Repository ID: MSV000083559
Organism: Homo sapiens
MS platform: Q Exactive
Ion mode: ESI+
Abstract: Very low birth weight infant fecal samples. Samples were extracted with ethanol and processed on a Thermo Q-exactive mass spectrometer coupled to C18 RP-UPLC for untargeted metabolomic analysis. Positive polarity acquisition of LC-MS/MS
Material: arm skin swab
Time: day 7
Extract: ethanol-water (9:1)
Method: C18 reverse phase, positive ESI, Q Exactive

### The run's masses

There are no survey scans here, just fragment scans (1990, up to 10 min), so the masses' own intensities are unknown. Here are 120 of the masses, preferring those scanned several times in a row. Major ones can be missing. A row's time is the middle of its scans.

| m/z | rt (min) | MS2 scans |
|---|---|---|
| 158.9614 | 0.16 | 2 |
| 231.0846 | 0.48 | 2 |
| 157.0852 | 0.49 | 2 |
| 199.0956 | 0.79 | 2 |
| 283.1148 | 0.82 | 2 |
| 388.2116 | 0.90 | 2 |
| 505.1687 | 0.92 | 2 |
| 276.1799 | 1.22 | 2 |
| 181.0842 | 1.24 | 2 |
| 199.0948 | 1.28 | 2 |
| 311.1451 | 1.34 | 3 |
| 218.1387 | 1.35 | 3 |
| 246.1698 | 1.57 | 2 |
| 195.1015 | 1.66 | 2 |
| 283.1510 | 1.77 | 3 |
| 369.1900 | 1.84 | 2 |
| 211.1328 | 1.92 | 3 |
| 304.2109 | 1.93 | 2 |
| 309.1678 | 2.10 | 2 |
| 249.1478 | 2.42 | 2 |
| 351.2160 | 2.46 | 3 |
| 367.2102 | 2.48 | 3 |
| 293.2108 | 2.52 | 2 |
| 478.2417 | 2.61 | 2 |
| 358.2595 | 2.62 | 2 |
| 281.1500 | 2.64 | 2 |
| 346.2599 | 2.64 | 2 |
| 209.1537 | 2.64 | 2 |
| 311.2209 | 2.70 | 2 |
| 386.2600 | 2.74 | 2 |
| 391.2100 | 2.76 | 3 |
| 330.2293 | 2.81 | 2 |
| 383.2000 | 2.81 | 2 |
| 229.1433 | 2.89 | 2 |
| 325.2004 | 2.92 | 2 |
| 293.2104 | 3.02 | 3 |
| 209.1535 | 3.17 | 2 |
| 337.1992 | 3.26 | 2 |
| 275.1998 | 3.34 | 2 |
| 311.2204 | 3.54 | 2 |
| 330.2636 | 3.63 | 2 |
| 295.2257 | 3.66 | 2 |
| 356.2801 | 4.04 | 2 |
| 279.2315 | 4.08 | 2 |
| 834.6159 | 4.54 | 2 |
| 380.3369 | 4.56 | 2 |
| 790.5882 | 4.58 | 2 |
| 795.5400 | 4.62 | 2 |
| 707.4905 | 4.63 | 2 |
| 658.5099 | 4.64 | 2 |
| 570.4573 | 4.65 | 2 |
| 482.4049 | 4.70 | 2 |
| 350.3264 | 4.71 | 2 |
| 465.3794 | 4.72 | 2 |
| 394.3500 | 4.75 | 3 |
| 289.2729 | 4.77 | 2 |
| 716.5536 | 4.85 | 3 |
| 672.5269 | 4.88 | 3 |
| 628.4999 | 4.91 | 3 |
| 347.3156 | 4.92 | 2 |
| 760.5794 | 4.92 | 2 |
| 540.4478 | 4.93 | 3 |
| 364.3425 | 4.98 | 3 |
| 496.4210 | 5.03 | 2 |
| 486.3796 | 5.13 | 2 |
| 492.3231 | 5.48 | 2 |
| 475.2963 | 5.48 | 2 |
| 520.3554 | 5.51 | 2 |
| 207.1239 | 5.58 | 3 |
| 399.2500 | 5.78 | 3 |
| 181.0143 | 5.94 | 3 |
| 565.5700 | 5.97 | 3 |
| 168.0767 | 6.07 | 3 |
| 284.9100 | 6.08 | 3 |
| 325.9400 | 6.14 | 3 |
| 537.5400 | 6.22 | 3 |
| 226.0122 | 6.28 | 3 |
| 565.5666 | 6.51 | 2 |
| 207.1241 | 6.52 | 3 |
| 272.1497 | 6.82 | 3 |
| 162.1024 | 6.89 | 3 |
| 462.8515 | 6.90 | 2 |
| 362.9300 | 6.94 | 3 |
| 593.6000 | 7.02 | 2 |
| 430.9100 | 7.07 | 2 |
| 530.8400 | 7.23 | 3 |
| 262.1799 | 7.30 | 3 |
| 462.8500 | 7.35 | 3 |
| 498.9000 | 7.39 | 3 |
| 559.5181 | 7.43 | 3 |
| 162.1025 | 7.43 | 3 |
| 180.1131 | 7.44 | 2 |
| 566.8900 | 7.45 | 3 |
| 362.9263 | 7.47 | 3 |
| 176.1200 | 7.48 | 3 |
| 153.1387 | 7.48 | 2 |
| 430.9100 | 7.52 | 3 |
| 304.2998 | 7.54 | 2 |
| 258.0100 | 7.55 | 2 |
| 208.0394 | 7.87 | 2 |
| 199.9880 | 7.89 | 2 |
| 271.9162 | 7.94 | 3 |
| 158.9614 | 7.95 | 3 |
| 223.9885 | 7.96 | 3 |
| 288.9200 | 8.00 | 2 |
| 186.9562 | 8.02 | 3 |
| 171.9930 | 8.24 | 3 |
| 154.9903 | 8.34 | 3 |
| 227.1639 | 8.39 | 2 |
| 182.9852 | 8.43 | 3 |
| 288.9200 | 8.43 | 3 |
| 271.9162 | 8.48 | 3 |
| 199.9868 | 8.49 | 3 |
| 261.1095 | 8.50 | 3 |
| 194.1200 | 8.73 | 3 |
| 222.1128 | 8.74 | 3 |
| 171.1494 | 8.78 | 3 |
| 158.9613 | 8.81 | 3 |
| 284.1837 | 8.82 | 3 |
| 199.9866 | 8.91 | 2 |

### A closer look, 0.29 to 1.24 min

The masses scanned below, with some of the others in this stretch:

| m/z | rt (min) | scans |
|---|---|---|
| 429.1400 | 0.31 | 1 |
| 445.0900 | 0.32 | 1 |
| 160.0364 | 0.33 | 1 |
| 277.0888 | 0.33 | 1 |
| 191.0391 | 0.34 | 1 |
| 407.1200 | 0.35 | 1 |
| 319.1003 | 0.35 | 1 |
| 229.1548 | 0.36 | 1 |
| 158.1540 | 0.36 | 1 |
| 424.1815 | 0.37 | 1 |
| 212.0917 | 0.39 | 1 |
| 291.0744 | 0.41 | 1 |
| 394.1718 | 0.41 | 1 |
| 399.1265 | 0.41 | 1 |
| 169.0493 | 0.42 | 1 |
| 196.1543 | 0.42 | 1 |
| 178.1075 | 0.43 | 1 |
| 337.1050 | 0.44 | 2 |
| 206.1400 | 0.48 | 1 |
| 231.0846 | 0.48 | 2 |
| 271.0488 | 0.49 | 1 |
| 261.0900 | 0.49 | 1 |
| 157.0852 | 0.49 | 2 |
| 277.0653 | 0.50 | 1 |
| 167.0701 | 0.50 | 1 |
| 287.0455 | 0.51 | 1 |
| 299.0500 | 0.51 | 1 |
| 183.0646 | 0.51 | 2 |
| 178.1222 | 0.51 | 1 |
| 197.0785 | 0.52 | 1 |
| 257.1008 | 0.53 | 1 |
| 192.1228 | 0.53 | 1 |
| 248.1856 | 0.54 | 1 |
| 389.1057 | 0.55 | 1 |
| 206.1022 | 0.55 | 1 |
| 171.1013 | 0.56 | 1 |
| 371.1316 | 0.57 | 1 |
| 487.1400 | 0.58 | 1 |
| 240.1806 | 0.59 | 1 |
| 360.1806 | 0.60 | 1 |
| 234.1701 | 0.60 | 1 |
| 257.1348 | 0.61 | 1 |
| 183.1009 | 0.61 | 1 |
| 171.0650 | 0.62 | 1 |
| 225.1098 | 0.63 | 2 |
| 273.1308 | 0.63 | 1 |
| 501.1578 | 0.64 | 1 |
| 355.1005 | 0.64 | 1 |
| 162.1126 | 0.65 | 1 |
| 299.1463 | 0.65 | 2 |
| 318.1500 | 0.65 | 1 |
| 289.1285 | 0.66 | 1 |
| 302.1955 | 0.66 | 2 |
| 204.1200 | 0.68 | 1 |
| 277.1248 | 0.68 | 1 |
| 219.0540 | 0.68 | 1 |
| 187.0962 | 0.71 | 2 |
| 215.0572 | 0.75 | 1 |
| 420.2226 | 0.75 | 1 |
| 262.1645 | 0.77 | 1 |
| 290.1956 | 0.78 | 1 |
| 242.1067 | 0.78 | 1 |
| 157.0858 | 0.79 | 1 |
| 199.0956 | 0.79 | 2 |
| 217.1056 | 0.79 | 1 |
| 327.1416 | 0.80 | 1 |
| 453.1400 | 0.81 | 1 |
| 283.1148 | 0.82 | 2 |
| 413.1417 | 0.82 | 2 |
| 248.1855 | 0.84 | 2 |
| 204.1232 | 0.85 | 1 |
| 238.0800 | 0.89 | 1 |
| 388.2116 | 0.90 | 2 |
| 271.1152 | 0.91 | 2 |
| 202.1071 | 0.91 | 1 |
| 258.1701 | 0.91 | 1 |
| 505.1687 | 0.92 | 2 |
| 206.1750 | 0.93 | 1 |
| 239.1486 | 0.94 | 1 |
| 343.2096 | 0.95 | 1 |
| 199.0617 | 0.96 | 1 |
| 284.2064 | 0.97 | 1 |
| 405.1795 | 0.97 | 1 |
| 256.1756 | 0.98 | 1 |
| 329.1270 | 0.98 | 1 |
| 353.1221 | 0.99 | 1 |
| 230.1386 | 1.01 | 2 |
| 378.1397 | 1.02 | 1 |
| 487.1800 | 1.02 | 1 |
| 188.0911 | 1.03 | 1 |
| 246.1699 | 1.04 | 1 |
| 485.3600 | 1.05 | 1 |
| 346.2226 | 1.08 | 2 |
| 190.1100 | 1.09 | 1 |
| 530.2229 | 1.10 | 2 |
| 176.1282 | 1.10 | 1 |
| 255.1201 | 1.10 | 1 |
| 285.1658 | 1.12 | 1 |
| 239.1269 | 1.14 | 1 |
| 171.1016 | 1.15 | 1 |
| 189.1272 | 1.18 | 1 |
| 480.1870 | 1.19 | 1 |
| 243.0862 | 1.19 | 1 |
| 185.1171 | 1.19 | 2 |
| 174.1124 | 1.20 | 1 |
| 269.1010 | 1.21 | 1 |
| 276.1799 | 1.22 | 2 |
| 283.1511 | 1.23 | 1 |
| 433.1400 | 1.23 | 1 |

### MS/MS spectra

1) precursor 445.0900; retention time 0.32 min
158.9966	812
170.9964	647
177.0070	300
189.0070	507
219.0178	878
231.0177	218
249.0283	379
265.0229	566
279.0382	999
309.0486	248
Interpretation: Tentative formulas, best first: C17H21N2O10S+ 0.10.

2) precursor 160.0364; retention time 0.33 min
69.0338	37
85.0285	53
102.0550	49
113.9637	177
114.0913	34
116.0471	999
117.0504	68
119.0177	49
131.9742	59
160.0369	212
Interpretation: Ion C7H7NNaO2+, likely [M+Na]+ of C7H7NO2; structure open. This scan alone may not settle the call.
Chance of each structure for C7H7NO2 [M+Na]+:
  2-Pyridylacetic acid, O=C(O)Cc1ccccn1 (15%)
  6-methylpyridine-2-carboxylic acid, Cc1cccc(C(=O)O)n1 (3%)
  none of these (82%)
Peaks:
  85.0285: C4H5O2+ loss of C3H2NNa
  116.0471: C6H7NNa+ loss of CO2
  160.0369: C7H7NNaO2+ (precursor)

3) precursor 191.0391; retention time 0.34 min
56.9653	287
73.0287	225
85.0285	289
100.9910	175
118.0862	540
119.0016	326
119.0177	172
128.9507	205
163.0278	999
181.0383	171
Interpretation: Low-mass fragments fit 85.0285 C4H5O2+, 73.0287 C3H5O2+.

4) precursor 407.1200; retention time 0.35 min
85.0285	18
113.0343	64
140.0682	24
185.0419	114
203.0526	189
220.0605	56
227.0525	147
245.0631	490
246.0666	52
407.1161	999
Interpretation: Low-mass fragments fit 113.0343 C4H5N2O2+. Tentative formulas, best first: C17H19N4O8+ 0.23.

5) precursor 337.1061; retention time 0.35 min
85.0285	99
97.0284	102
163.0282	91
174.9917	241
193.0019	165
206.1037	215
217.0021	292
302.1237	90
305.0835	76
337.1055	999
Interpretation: Ion formula probably C18H18NaO5+. This scan alone may not settle the call.

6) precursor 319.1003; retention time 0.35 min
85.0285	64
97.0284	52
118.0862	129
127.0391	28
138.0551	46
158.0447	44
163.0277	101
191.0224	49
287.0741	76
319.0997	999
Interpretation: Ion formula probably C11H20NaO9+. This scan alone may not settle the call.

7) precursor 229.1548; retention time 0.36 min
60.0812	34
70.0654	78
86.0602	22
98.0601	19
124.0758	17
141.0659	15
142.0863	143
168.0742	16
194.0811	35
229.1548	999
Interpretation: Likely Tmap, CC(C(=O)N1CCCC1C(=O)[O-])[N+](C)(C)C (C11H21N2O3, [M]+).
Chance of each structure for C11H20N2O3 [M]+:
  Tmap, CC(C(=O)N1CCCC1C(=O)[O-])[N+](C)(C)C (77%)
  none of these (23%)
Peaks:
  60.0812: C3H10N+ protonated trimethylamine
  70.0654: C4H8N+ pyrrolinium (proline/pyrrolidine immonium)
  86.0602: C4H8NO+
  98.0601: C5H8NO+
  124.0758: C7H10NO+
  141.0659: C6H9N2O2+ loss of C5H12O
  142.0863: C7H12NO2+ loss of C4H9NO
  229.1548: C11H21N2O3+ (precursor)

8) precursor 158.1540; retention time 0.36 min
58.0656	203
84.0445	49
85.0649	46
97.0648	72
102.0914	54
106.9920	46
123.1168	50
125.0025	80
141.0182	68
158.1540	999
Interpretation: Ion C9H20NO+, likely [M+H]+ of C9H19NO; structure open.

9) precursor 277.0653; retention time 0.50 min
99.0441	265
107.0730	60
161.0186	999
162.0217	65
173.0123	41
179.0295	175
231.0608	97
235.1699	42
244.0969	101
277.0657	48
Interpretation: Tentative formulas, best first: C9H13N2O8+ 0.55. Top candidate: [M+H]+ of C9H12N2O8. Under C9H13N2O8+: assigned product ions: 231.0608 C8H11N2O6+, 179.0295 C4H7N2O6+, 161.0186 C4H5N2O5+, 99.0441 C5H7O2+.

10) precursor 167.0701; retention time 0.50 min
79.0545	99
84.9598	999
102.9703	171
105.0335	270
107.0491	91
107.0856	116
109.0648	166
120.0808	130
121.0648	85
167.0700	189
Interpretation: Low-mass fragments fit 107.0856 C8H11+, 79.0545 C6H7+.

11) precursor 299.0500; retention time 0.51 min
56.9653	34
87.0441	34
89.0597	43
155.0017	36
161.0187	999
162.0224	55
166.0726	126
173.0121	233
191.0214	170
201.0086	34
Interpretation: Tentative formulas, best first: C11H11N2O8+ 0.28.

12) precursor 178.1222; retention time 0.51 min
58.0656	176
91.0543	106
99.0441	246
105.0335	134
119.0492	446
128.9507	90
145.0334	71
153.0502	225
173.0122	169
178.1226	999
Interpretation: Likely trimethyl(phenacyl)azanium, C[N+](C)(C)CC(=O)c1ccccc1 (C11H16NO, [M]+).

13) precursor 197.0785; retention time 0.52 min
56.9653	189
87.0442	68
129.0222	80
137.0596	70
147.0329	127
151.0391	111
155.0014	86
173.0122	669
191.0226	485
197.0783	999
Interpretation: Ion formula probably C8H14NaO4+. This scan alone may not settle the call. Much of the strong signal is not assigned to this ion.

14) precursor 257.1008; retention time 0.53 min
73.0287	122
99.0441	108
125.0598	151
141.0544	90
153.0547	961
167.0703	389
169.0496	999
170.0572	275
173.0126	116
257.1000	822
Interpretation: Ion formula probably C12H17O6+.
Peaks:
  73.0287: C3H5O2+
  99.0441: C5H7O2+
  125.0598: C7H9O2+
  141.0544: C7H9O3+
  153.0547: C8H9O3+
  167.0703: C9H11O3+ loss of C3H6O3
  169.0496: C8H9O4+ loss of C4H8O2
  170.0572: C8H10O4+•
  257.1000: C12H17O6+ (precursor)

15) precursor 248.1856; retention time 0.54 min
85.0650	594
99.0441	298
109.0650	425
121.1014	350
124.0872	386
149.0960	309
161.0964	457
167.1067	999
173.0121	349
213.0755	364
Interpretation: Ion formula probably C12H26NO4+.
Peaks:
  85.0650: C5H9O+
  99.0441: C5H7O2+
  109.0650: C7H9O+
  149.0960: C10H13O+
  167.1067: C10H15O2+

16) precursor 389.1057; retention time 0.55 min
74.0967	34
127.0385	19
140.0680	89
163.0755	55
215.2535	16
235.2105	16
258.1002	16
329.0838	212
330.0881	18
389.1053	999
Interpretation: Ion C14H22NaO11+, likely [M+Na]+ of C14H22O11; structure open. This ion alone may not settle the call.
Peaks:
  127.0385: C6H7O3+
  163.0755: C10H11O2+
  329.0838: C12H18NaO9+ loss of C2H4O2
  389.1053: C14H22NaO11+ (precursor)

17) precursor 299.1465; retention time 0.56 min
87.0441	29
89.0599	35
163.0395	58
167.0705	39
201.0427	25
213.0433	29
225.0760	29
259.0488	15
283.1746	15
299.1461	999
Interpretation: Ion formula probably C13H24NaO6+. This scan alone may not settle the call.

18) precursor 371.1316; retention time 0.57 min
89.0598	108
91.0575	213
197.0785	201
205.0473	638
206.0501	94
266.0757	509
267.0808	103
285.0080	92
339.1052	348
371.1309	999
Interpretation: Neutral losses: CH4O to 339.1052. Low-mass fragments fit 89.0598 C4H9O2+.

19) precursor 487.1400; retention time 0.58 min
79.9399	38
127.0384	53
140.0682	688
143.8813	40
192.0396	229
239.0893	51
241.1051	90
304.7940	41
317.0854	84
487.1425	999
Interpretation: Ion formula probably C19H28NaO13+.

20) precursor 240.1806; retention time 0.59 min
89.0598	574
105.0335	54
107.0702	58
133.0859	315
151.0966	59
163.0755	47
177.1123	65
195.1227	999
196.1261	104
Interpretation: Likely 3,6,9,12-Tetraoxatetradecan-1-ol, CCOCCOCCOCCOCCO (C10H22O5, [M+NH4]+). Class: Organooxygen compounds.
Chance of each structure for C10H22O5 [M+NH4]+:
  3,6,9,12-Tetraoxatetradecan-1-ol, CCOCCOCCOCCOCCO (73%)
  none of these (27%)
Peaks:
  89.0598: C4H9O2+
  107.0702: C4H11O3+
  151.0966: C6H15O4+ loss of C4H11NO
  177.1123: C8H17O4+
  195.1227: C8H19O5+ loss of C2H7N

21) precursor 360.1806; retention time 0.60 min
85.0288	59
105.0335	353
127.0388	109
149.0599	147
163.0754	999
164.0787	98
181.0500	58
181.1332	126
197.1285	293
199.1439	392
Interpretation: Tentatively Di(propylene glycol) dibenzoate, CC(COCC(C)OC(=O)c1ccccc1)OC(=O)c1ccccc1 or a related isomer (C20H22O5, [M+NH4]+).
Chance of each structure for C20H22O5 [M+NH4]+:
  Di(propylene glycol) dibenzoate, CC(COCC(C)OC(=O)c1ccccc1)OC(=O)c1ccccc1 (34%)
  2-(2-benzoyloxypropoxy)propyl benzoate, CC(COC(=O)c1ccccc1)OCC(C)OC(=O)c1ccccc1 (11%)
  3-(3-benzoyloxypropoxy)propyl benzoate, O=C(OCCCOCCCOC(=O)c1ccccc1)c1ccccc1 (8%)
  2-(1-benzoyloxypropan-2-yloxy)propyl benzoate, CC(COC(=O)c1ccccc1)OC(C)COC(=O)c1ccccc1 (6%)
  none of these (41%)
Peaks:
  85.0288: C4H5O2+
  105.0335: C7H5O+
  127.0388: C6H7O3+
  149.0599: C9H9O2+
  163.0754: C10H11O2+
  181.0500: C9H9O4+

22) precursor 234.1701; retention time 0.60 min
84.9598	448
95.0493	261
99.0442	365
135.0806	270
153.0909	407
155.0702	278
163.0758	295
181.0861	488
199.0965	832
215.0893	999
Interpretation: Ion C11H24NO4+, likely [M+NH4]+ of C11H20O4; structure open.

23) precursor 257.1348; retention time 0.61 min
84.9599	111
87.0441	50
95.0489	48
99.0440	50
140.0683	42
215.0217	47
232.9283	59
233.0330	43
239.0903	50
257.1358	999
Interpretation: Ion formula probably C11H22NaO5+. This ion alone may not settle the call.

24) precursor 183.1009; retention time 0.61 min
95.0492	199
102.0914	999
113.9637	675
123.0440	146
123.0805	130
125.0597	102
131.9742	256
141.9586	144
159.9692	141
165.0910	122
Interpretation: Ion C10H15O3+, likely [M+H]+ of C10H14O3; structure open. Much of the strong signal is not assigned to this ion.

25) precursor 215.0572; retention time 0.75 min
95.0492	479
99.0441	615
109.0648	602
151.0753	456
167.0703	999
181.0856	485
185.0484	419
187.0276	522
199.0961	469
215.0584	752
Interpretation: Unassigned.

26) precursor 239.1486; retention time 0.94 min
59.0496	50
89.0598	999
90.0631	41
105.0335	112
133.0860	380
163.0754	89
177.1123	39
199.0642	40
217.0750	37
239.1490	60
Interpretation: Ion formula C10H23O6+; adduct and structure open. Class: Organooxygen compounds. May be an in-source fragment.
Peaks:
  59.0496: C3H7O+
  89.0598: C4H9O2+
  105.0335: C7H5O+
  133.0860: C6H13O3+
  239.1490: C10H23O6+ (precursor)

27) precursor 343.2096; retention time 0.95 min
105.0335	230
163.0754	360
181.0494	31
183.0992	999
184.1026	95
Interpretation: Ion formula C16H32NaO6+; adduct and structure open.
Peaks:
  105.0335: C7H5O+
  163.0754: C10H11O2+
  183.0992: C8H16NaO3+

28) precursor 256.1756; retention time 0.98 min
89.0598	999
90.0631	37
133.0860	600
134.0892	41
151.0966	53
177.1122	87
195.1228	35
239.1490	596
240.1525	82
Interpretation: pentaethylene glycol, OCCOCCOCCOCCOCCO; C10H22O6, [M+NH4]+. No standard was run. Class: Organooxygen compounds.
Chance of each structure for C10H22O6 [M+NH4]+:
  pentaethylene glycol, OCCOCCOCCOCCOCCO (91%)
  none of these (9%)
Peaks:
  89.0598: C4H9O2+
  133.0860: C6H13O3+
  151.0966: C6H15O4+
  177.1122: C8H17O4+
  239.1490: C10H23O6+ loss of NH3

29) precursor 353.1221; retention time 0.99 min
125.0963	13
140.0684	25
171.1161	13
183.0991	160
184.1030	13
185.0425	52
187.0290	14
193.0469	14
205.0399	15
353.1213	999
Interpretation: Ion C15H22NaO8+, likely [M+Na]+ of C15H22O8; structure open.
Peaks:
  171.1161: C13H15+
  183.0991: C8H16NaO3+
  185.0425: C6H10NaO5+
  193.0469: C8H10NaO4+
  353.1213: C15H22NaO8+ (precursor)

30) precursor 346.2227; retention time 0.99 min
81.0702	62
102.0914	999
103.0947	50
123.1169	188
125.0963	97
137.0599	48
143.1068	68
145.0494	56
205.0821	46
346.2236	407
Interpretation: Ion C17H32NO6+, likely [M+H]+ of C17H31NO6; structure open.
Chance of each structure for C17H31NO6 [M+H]+:
  CC1(C)CC(OC(=O)CCC(=O)OCCO)CC(C)(C)N1CCO (in silico) (16%)
  CC1(C)CC(OCCOC(=O)CCC(=O)O)CC(C)(C)N1CCO (in silico) (5%)
  none of these (79%)
Peaks:
  81.0702: C6H9+
  102.0914: C5H12NO+
  123.1169: C9H15+
  137.0599: C8H9O2+
  143.1068: C8H15O2+
  145.0494: C6H9O4+
  346.2236: C17H32NO6+ (precursor)

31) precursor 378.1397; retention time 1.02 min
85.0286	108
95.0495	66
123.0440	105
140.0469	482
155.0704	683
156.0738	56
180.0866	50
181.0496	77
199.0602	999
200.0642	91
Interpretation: Glucosyringic acid, COc1cc(C(=O)O)cc(OC)c1OC1OC(CO)C(O)C(O)C1O or a close isomer (C15H20O10, [M+NH4]+). Class: Tannins.
Chance of each structure for C15H20O10 [M+NH4]+:
  Glucosyringic acid, COc1cc(C(=O)O)cc(OC)c1OC1OC(CO)C(O)C(O)C1O (40%)
  Benzoic acid + 1O, 2MeO, O-Hex, COc1cc(C(=O)OC2OC(CO)C(O)C(O)C2O)cc(OC)c1O (12%)
  none of these (48%)
Peaks:
  85.0286: C4H5O2+
  95.0495: C6H7O+
  123.0440: C7H7O2+
  140.0469: C7H8O3+•
  155.0704: C8H11O3+
  180.0866: C6H14NO5+
  181.0496: C9H9O4+
  199.0602: C9H11O5+

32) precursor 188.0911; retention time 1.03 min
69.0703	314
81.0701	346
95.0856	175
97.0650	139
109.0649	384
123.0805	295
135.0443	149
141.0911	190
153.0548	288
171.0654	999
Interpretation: Ion C8H14NO4+, likely [M+NH4]+ of C8H10O4; structure open.
Peaks:
  69.0703: C5H9+
  81.0701: C6H9+
  95.0856: C7H11+ loss of CH3NO4
  97.0650: C6H9O+ loss of C2H5NO3
  109.0649: C7H9O+ loss of CH5NO3
  135.0443: C8H7O2+ loss of 2 H2O + NH3
  153.0548: C8H9O3+ loss of H2O + NH3
  171.0654: C8H11O4+ loss of NH3

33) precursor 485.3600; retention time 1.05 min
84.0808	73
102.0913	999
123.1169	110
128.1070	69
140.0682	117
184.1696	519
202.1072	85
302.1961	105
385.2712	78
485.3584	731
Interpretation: Ion C26H49N2O6+, likely [M+H]+ of C26H48N2O6; structure open. Class: Piperidines.
Chance of each structure for C26H48N2O6 [M+H]+:
  CC1(C)CC(OC(=O)CCC(=O)OC2CC(C)(C)N(CCO)C(C)(C)C2)CC(C)(C)N1CCO (49%)
  CCON1C(C)(C)CC(OC(=O)CCC(=O)OC2CC(C)(C)N(OCC)C(C)(C)C2)CC1(C)C (5%)
  none of these (46%)
Peaks:
  84.0808: C5H10N+
  102.0913: C5H12NO+
  123.1169: C9H15+
  128.1070: C7H14NO+
  184.1696: C11H22NO+
  202.1072: C9H16NO4+
  302.1961: C15H28NO5+
  485.3584: C26H49N2O6+ (precursor)

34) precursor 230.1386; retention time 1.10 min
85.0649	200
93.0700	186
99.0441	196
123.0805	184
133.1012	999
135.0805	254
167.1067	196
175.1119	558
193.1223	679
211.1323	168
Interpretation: Ion C11H20NO4+, likely [M+NH4]+ of C11H16O4; structure open.
Peaks:
  85.0649: C5H9O+
  93.0700: C7H9+
  99.0441: C5H7O2+
  133.1012: C10H13+
  135.0805: C9H11O+
  167.1067: C10H15O2+ loss of CH5NO2

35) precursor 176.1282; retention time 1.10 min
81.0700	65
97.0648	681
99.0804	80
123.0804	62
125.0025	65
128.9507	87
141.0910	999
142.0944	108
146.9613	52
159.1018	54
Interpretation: Ion C8H18NO3+, likely [M+NH4]+ of C8H14O3; structure open.
Chance of each structure for C8H14O3 [M+NH4]+:
  5-ethyl-5-[(1R)-1-hydroxyethyl]oxolan-2-one, CCC1(C(C)O)CCC(=O)O1 (5%)
  4-ethyl-5-oxohexanoic acid, CCC(CCC(=O)O)C(C)=O (5%)
  6-(1-hydroxyethyl)-5-methyloxan-2-one, CC(O)C1OC(=O)CCC1C (4%)
  none of these (86%)
Peaks:
  81.0700: C6H9+
  97.0648: C6H9O+
  99.0804: C6H11O+ loss of C2H7NO2
  141.0910: C8H13O2+ loss of H2O + NH3
  159.1018: C8H15O3+ loss of NH3

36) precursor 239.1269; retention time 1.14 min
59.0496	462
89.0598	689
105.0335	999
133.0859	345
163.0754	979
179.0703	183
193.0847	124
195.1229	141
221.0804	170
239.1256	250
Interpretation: Ion C13H19O4+, likely [M+H]+ of C13H18O4; structure open. Class: Benzene and substituted derivatives.
Peaks:
  59.0496: C3H7O+
  89.0598: C4H9O2+
  105.0335: C7H5O+
  133.0859: C6H13O3+
  163.0754: C10H11O2+ loss of C3H8O2
  179.0703: C10H11O3+ loss of C3H8O
  193.0847: C11H13O3+ loss of C2H6O
  239.1256: C13H19O4+ (precursor)

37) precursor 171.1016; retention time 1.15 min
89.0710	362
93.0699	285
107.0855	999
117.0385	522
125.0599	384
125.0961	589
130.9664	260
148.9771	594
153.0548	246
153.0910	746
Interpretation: Ion C9H15O3+, likely [M+H]+ of C9H14O3; structure open.
Peaks:
  93.0699: C7H9+ loss of C2H6O3
  107.0855: C8H11+ loss of CH2O2 + H2O
  125.0599: C7H9O2+ loss of C2H6O
  153.0910: C9H13O2+ loss of H2O

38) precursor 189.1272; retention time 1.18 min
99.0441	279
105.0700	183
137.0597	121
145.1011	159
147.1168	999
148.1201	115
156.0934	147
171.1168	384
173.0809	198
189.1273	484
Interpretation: Ion formula C13H17O+; adduct and structure open.
Peaks:
  105.0700: C8H9+ loss of C5H8O
  145.1011: C11H13+ loss of C2H4O
  147.1168: C11H15+ loss of C2H2O
  156.0934: C12H12+•
  171.1168: C13H15+ loss of H2O
  189.1273: C13H17O+ (precursor)

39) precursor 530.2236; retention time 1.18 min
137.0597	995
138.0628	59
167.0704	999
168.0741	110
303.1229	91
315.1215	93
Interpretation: Ion C24H36NO12+, likely [M+NH4]+ of C24H32O12; structure open.
Peaks:
  137.0597: C8H9O2+
  167.0704: C9H11O3+
  303.1229: C17H19O5+

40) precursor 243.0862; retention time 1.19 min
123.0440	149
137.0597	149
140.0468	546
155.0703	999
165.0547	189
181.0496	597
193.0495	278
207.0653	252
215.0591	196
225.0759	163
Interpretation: Ion C11H15O6+, likely [M+H]+ of C11H14O6; structure open. Class: Organooxygen compounds.
Chance of each structure for C11H14O6 [M+H]+:
  2,3-dihydroxy-1-(4-hydroxy-3,5-dimethoxyphenyl)propan-1-one, COc1cc(C(=O)C(O)CO)cc(OC)c1O (48%)
  methyl 2-hydroxy-2-(4-hydroxy-3,5-dimethoxyphenyl)acetate, COC(=O)C(O)c1cc(OC)c(O)c(OC)c1 (4%)
  none of these (48%)
Peaks:
  123.0440: C7H7O2+
  137.0597: C8H9O2+
  140.0468: C7H8O3+•
  155.0703: C8H11O3+ loss of C3H4O3
  165.0547: C9H9O3+ loss of C2H6O3
  181.0496: C9H9O4+ loss of C2H6O2
  193.0495: C10H9O4+
  207.0653: C11H11O4+ loss of 2 H2O
  225.0759: C11H13O5+ loss of H2O

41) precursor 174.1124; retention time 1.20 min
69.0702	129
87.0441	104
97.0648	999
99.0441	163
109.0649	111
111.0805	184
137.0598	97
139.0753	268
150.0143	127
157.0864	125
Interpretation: Ion C8H16NO3+, likely [M+NH4]+ of C8H12O3; structure open.
Peaks:
  69.0702: C5H9+
  87.0441: C4H7O2+ loss of C4H9NO
  97.0648: C6H9O+ loss of C2H7NO2
  99.0441: C5H7O2+ loss of C3H9NO
  109.0649: C7H9O+
  111.0805: C7H11O+ loss of CH5NO2
  139.0753: C8H11O2+ loss of H2O + NH3
  157.0864: C8H13O3+ loss of NH3

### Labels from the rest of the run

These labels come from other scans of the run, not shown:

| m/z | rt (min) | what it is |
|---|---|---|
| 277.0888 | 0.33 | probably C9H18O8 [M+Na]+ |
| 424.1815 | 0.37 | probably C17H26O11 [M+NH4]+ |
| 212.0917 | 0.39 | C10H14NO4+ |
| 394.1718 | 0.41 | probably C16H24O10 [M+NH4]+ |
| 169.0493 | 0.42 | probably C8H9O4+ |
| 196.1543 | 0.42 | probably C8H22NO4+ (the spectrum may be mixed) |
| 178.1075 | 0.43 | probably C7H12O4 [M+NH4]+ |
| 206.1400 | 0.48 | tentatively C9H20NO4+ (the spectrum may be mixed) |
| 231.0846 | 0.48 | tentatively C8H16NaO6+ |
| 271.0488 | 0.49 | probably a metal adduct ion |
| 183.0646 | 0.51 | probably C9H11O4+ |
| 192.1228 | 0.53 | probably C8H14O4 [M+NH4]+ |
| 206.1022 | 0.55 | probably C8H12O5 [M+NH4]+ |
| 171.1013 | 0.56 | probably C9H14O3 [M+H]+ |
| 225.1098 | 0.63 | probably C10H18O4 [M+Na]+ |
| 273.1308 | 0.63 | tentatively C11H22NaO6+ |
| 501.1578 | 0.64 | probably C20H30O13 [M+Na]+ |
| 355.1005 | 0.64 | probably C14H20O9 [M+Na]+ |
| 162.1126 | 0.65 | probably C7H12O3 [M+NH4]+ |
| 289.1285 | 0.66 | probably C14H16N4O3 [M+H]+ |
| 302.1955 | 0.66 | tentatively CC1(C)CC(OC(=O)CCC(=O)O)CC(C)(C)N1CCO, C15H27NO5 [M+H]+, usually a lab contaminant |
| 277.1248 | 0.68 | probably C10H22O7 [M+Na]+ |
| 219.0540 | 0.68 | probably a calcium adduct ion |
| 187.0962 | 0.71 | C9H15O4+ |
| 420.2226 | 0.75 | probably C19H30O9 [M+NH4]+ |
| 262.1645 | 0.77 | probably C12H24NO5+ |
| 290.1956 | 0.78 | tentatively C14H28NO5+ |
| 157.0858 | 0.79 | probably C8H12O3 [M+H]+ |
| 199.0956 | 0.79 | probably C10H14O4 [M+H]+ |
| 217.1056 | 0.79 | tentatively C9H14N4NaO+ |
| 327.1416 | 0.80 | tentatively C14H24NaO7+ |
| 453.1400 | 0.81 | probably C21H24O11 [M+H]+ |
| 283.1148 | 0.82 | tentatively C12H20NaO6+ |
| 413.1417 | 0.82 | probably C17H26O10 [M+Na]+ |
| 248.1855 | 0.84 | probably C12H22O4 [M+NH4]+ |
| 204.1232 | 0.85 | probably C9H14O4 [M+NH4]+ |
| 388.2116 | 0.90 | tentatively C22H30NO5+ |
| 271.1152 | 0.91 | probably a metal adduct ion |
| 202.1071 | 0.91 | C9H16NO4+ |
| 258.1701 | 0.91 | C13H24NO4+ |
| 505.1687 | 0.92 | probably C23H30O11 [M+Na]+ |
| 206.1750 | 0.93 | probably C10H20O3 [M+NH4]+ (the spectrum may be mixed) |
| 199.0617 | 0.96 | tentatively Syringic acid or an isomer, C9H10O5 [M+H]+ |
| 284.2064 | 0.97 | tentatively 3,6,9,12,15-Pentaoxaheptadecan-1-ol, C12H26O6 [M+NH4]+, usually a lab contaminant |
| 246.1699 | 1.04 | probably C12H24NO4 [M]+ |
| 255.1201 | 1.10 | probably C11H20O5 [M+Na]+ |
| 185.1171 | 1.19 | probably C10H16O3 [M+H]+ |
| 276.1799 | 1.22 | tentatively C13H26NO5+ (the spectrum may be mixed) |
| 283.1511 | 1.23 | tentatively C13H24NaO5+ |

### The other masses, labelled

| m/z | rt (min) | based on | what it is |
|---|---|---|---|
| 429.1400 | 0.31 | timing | probably [M+Na]+ of the molecule that gives 424.1815 (C17H26O11) |
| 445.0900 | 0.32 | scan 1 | unassigned |
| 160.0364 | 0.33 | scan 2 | probably C7H7NO2 [M+Na]+ |
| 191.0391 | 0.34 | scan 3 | unassigned |
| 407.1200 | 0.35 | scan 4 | unassigned |
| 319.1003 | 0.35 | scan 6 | tentatively C11H20NaO9+ |
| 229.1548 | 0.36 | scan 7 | likely Tmap, C11H21N2O3 [M]+ |
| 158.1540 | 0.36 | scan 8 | probably C9H19NO [M+H]+ |
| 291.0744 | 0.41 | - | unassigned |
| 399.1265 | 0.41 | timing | probably [M+Na]+ of the molecule that gives 394.1718 (C16H24O10) |
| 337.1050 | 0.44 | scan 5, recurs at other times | tentatively C18H18NaO5+ (perhaps background, or a peak's tail) |
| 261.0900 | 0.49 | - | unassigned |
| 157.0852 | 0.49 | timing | probably [M+H-H2O]+ of the molecule that gives 192.1228 (C8H14O4) |
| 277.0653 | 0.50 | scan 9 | unassigned |
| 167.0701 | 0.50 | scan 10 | unassigned |
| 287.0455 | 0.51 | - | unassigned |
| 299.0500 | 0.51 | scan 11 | unassigned |
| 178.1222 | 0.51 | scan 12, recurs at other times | likely trimethyl(phenacyl)azanium, C11H16NO [M]+ (perhaps background, or a peak's tail) |
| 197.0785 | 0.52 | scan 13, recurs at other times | tentatively C8H14NaO4+ (the spectrum may be mixed) (perhaps background, or a peak's tail) |
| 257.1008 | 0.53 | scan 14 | tentatively C12H17O6+ |
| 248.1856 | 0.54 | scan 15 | tentatively C12H26NO4+ |
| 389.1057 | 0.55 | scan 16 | probably C14H22O11 [M+Na]+ |
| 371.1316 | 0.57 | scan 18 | unassigned |
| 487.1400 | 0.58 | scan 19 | tentatively C19H28NaO13+ |
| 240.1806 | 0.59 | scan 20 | likely 3,6,9,12-Tetraoxatetradecan-1-ol, C10H22O5 [M+NH4]+, usually a lab contaminant |
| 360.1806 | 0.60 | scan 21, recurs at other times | tentatively Di(propylene glycol) dibenzoate or an isomer, C20H22O5 [M+NH4]+, usually a lab contaminant (perhaps background, or a peak's tail) |
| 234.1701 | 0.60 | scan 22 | probably C11H20O4 [M+NH4]+ |
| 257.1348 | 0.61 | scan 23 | tentatively C11H22NaO5+ |
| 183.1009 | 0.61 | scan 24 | probably C10H14O3 [M+H]+ (the spectrum may be mixed) |
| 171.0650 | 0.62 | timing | probably [M+H-H2O]+ of the molecule that gives 206.1022 (C8H12O5) |
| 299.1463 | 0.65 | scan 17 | tentatively C13H24NaO6+ |
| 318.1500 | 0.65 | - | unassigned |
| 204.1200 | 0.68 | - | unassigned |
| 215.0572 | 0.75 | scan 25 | unassigned |
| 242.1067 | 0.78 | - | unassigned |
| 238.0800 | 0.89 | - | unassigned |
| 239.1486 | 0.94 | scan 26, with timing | probably [M+H]+ of the molecule that gives 256.1756 (pentaethylene glycol), usually a lab contaminant |
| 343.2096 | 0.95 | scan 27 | C16H32NaO6+ |
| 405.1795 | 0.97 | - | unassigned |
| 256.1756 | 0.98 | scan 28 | pentaethylene glycol, C10H22O6 [M+NH4]+, usually a lab contaminant |
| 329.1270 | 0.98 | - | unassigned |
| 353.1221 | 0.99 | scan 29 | probably C15H22O8 [M+Na]+ |
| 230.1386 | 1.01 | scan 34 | probably C11H16O4 [M+NH4]+ |
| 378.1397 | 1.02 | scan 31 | Glucosyringic acid or an isomer, C15H20O10 [M+NH4]+ |
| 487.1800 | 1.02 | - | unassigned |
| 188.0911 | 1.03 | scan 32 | probably C8H10O4 [M+NH4]+ |
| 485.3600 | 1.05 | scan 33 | probably C26H48N2O6 [M+H]+ |
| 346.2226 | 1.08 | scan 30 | probably C17H31NO6 [M+H]+ |
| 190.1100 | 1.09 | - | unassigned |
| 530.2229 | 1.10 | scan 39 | probably C24H32O12 [M+NH4]+ |
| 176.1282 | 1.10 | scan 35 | probably C8H14O3 [M+NH4]+ |
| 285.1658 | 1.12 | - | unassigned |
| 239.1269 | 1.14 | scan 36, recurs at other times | probably C13H18O4 [M+H]+ (perhaps background, or a peak's tail) |
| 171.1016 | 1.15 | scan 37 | probably C9H14O3 [M+H]+ |
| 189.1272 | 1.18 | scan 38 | C13H17O+ |
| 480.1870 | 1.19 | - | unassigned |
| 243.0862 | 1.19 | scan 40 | probably C11H14O6 [M+H]+ |
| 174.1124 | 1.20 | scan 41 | probably C8H12O3 [M+NH4]+ |
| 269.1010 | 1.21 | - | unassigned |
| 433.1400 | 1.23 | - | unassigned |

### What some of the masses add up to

- At 0.37 min, 2 masses probably come from one molecule, C17H26O11: 424.1815 [M+NH4]+ and 429.1400 [M+Na]+.
- At 0.41 min, 2 masses probably come from one molecule, C16H24O10: 394.1718 [M+NH4]+ and 399.1265 [M+Na]+.
- At 0.53 min, 2 masses probably come from one molecule, C8H14O4: 192.1228 [M+NH4]+ and 157.0852 [M+H-H2O]+.
- At 0.55 min, 2 masses probably come from one molecule, C8H12O5: 206.1022 [M+NH4]+ and 171.0650 [M+H-H2O]+.
- At 0.98 min, 2 masses probably come from one molecule, pentaethylene glycol (C10H22O6), usually a lab contaminant: 256.1756 [M+NH4]+ and 239.1486 [M+H]+.